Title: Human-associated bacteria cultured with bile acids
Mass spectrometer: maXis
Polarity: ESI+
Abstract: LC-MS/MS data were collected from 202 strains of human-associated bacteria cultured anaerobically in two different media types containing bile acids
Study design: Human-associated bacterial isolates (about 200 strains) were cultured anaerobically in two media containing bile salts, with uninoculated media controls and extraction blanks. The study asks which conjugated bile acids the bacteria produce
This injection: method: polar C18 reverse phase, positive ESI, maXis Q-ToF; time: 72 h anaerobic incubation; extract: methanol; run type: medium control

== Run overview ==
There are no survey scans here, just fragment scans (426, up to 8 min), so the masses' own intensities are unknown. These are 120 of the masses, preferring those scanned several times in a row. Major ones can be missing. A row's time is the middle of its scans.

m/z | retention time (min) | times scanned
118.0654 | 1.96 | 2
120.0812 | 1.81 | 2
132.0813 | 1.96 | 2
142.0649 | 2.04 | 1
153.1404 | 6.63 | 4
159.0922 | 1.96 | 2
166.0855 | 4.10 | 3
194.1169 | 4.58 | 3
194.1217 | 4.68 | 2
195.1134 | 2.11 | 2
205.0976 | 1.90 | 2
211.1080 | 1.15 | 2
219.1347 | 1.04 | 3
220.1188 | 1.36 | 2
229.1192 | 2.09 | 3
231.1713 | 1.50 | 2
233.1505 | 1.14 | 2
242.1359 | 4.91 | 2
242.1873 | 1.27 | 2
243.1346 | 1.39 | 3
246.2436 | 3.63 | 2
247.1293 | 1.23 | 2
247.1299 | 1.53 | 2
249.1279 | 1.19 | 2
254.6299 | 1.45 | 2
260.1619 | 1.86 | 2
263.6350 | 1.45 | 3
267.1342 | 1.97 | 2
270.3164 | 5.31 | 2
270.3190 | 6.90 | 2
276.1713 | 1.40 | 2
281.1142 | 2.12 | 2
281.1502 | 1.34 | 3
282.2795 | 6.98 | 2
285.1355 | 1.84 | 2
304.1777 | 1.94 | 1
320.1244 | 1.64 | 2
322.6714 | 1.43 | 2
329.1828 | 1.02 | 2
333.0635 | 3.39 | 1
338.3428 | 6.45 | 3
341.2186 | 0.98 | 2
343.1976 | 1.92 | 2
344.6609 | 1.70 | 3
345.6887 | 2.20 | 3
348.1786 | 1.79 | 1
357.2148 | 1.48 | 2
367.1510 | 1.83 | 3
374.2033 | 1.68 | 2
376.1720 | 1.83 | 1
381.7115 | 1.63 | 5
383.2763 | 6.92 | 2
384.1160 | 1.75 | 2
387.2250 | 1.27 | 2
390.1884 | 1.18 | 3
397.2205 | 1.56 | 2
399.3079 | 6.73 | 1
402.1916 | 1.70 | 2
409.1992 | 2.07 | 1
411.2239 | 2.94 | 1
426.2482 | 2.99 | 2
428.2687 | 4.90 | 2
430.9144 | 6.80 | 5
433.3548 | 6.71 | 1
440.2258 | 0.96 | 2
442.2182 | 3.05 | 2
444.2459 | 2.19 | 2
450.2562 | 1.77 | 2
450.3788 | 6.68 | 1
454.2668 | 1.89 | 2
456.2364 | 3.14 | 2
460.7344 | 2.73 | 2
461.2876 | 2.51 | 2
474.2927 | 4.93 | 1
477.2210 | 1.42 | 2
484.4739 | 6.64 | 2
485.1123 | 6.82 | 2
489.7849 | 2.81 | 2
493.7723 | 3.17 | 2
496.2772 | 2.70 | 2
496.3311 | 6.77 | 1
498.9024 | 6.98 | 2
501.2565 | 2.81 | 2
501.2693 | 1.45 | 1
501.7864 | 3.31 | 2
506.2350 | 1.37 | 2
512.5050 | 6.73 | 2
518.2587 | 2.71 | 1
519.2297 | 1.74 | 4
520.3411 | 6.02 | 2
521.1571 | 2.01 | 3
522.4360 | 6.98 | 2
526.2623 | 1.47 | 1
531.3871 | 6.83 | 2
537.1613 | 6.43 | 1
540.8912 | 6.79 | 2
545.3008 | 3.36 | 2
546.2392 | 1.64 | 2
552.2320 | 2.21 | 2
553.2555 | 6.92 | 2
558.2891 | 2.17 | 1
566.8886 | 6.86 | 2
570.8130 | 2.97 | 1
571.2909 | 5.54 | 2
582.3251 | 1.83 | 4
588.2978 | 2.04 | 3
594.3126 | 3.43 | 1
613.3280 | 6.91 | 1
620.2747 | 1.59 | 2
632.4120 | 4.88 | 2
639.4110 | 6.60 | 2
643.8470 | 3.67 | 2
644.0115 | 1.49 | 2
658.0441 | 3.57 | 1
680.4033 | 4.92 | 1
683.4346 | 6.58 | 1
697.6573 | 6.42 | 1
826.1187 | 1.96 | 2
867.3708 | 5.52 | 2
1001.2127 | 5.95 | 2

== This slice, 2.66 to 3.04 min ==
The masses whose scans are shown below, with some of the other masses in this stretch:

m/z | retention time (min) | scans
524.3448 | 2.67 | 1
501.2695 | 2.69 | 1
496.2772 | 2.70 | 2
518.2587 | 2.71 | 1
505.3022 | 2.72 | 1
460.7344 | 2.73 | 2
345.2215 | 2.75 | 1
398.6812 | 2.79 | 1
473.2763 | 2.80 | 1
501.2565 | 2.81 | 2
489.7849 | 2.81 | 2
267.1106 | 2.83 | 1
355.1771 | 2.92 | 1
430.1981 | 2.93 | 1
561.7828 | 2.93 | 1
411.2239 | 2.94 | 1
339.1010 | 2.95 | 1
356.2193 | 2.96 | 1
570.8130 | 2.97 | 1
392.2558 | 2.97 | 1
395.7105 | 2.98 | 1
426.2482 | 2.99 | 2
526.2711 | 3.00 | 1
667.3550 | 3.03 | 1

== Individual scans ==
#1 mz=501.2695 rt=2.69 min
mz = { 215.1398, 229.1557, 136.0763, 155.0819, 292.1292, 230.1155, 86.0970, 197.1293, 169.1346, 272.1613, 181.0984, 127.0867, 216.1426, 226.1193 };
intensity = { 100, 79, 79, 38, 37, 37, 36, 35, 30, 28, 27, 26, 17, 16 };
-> Fragments with one fitting formula: 136.0763 C8H10NO+, 86.0970 C5H12N+.

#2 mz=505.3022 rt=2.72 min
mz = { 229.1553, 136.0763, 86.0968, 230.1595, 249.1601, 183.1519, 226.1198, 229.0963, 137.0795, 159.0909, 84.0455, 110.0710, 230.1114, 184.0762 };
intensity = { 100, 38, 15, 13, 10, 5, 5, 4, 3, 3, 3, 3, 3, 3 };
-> Tentatively CCC(C)C(NC(=O)C1CCCN1C(=O)C(NC(=O)C(N)Cc1ccc(O)cc1)C(C)CC)C(=O)O or a related isomer (C26H40N4O6, [M+H]+).
Chance of each structure for C26H40N4O6 [M+H]+: CCC(C)C(NC(=O)C1CCCN1C(=O)C(NC(=O)C(N)Cc1ccc(O)cc1)C(C)CC)C(=O)O: 0.38; CCC(C)C(NC(=O)C1CCCN1C(=O)C(CC(C)C)NC(=O)C(N)Cc1ccc(O)cc1)C(=O)O (in silico): 0.03; CCC(C)C(NC(=O)C(N)Cc1ccc(O)cc1)C(=O)N1CCCC1C(=O)NC(CC(C)C)C(=O)O (in silico): 0.03; not listed: 0.56
Annotated peaks: m/z 249.1601 C14H21N2O2+; m/z 229.1553 C11H21N2O3+; m/z 136.0763 C8H10NO+; m/z 86.0968 C5H12N+

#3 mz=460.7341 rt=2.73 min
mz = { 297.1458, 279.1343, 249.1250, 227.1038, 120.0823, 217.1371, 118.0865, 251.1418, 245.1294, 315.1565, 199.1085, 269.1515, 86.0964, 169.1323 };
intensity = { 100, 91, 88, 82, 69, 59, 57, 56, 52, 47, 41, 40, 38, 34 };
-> Fragments with one fitting formula: 118.0865 C5H12NO2+, 86.0964 C5H12N+.

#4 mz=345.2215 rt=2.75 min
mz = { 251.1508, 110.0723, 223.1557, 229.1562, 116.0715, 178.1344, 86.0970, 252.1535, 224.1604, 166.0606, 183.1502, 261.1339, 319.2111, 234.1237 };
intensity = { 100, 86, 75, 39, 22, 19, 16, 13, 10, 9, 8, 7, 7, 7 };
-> Reads as magnesium adduct ion (MgC13H34N2O5Na+).

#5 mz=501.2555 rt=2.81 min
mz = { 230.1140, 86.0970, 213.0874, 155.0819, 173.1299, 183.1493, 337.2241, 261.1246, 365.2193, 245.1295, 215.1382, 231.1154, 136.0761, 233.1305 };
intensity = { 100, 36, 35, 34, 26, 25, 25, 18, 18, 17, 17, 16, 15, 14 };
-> Fragments with one fitting formula: 136.0761 C8H10NO+, 86.0970 C5H12N+.

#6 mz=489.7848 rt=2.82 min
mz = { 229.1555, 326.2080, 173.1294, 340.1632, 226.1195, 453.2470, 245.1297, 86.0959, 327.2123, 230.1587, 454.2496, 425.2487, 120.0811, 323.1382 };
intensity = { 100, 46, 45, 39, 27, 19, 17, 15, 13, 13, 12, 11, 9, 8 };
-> Fragments with one fitting formula: 120.0811 C8H10N+, 86.0959 C5H12N+.

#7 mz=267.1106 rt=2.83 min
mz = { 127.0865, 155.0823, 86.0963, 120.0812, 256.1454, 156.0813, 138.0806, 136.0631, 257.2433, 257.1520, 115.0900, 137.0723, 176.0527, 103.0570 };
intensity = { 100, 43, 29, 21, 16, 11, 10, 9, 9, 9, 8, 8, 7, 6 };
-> Ion C11H15N4O4+, likely [M+H]+ of C11H14N4O4; structure open. This scan alone may not settle the call.
Annotated peaks: m/z 155.0823 C7H11N2O2+; m/z 127.0865 C6H11N2O+; m/z 120.0812 C8H10N+; m/z 86.0963 C5H12N+

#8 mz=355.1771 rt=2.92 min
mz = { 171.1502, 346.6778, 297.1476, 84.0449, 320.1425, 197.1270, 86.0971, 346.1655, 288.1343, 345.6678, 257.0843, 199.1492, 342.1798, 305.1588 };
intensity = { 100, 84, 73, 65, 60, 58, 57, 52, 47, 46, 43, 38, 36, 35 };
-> Best ion formula, uncertain: C19H23N4O3+. This scan alone may not settle the call.

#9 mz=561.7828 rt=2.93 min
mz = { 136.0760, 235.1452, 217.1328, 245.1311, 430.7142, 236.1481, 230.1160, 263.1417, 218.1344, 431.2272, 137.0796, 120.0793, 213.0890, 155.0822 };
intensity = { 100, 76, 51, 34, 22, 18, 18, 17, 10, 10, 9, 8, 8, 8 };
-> Fragments with one fitting formula: 136.0760 C8H10NO+.

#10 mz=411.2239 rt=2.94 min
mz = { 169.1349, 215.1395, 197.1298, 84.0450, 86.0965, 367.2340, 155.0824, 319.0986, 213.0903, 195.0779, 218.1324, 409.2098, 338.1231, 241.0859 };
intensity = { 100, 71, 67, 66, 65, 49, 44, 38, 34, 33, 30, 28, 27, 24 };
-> Best ion formula, uncertain: C19H31N4O6+.

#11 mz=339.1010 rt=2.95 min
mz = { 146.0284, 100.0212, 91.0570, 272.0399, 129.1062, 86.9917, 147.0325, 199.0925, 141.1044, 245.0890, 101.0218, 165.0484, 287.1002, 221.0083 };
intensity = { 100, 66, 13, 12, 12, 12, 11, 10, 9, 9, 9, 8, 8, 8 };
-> Best ion formula, uncertain: C15H19N2O5S+. This scan alone may not settle the call.

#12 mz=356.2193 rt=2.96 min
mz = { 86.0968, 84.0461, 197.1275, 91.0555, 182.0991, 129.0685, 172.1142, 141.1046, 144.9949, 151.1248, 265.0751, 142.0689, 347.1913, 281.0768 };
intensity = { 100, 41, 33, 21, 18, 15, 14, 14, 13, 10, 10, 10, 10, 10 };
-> Best ion formula, uncertain: C17H30N3O5+. This scan alone may not settle the call.

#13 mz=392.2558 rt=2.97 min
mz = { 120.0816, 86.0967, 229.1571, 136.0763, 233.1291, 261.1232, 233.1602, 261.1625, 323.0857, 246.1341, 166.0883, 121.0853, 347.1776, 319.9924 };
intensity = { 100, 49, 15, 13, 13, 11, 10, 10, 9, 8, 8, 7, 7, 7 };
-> Ion C21H34N3O4+, likely [M+H]+ of C21H33N3O4; structure open. This scan alone may not settle the call.
Chance of each structure for C21H33N3O4 [M+H]+: Leu-Phe-Leu, CC(C)CC(N)C(=O)NC(Cc1ccccc1)C(=O)NC(CC(C)C)C(=O)O: 0.12; Ile-Phe-Leu, CCC(C)C(N)C(=O)NC(Cc1ccccc1)C(=O)NC(CC(C)C)C(=O)O: 0.11; Phe-Leu-Leu, CC(C)CC(NC(=O)C(CC(C)C)NC(=O)C(N)Cc1ccccc1)C(=O)O: 0.06; Phe-Ile-Ile, CCC(C)C(NC(=O)C(NC(=O)C(N)Cc1ccccc1)C(C)CC)C(=O)O: 0.06; Phe-Leu-Ile, CCC(C)C(NC(=O)C(CC(C)C)NC(=O)C(N)Cc1ccccc1)C(=O)O: 0.06; not listed: 0.59
Annotated peaks: m/z 261.1625 C20H21+; m/z 261.1232 C14H17N2O3+; m/z 233.1291 C13H17N2O2+; m/z 229.1571 C14H19N3+•; m/z 136.0763 C8H10NO+; m/z 120.0816 C8H10N+; m/z 86.0967 C5H12N+

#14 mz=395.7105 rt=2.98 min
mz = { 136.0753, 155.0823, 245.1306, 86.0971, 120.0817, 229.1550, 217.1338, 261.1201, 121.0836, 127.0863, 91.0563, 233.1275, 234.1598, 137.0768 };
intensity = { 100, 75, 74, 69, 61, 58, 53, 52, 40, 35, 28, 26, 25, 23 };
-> Fragments with one fitting formula: 120.0817 C8H10N+, 86.0971 C5H12N+.

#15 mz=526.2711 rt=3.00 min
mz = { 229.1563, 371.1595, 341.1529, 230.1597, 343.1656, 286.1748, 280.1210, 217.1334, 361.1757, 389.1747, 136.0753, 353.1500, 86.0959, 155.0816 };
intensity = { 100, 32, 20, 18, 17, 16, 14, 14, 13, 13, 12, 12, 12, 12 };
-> Fragments with one fitting formula: 155.0816 C7H11N2O2+, 86.0959 C5H12N+.

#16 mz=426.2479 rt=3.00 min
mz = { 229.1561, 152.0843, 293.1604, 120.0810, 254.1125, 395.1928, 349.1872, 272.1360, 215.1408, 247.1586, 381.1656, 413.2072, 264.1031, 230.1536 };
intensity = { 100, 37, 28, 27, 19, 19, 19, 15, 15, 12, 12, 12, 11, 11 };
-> Best ion formula, uncertain: C22H36NO7+. Much of the strong signal is not assigned to this ion.

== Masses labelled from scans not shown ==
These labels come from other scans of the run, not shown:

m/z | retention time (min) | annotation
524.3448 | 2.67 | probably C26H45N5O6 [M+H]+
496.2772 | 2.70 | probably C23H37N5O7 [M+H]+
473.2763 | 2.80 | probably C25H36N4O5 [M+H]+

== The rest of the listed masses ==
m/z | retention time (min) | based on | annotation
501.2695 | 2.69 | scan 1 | unknown
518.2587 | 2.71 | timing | probably [M+Na]+ of the molecule that gives 496.2772 (C23H37N5O7)
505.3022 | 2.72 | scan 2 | tentatively CCC(C)C(NC(=O)C1CCCN1C(=O)C(NC(=O)C(N)Cc1ccc(O)cc1)C(C)CC)C(=O)O or an isomer, C26H40N4O6 [M+H]+
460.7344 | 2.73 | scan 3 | unknown
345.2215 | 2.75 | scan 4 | probably a magnesium adduct ion
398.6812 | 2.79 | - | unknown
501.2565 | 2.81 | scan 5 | unknown
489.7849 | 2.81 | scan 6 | unknown
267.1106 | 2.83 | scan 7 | probably C11H14N4O4 [M+H]+
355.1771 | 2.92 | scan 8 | tentatively C19H23N4O3+
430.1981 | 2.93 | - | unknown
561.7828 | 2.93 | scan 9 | unknown
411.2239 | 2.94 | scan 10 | tentatively C19H31N4O6+
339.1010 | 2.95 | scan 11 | tentatively C15H19N2O5S+
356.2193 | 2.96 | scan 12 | tentatively C17H30N3O5+
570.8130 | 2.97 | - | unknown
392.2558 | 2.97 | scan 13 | probably C21H33N3O4 [M+H]+
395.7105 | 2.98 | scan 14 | unknown
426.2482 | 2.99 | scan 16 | tentatively C22H36NO7+ (the spectrum may be mixed)
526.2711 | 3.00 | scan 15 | unknown
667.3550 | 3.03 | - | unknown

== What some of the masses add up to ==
- At 2.70 min, 2 masses probably come from one molecule, C23H37N5O7: 496.2772 [M+H]+ and 518.2587 [M+Na]+.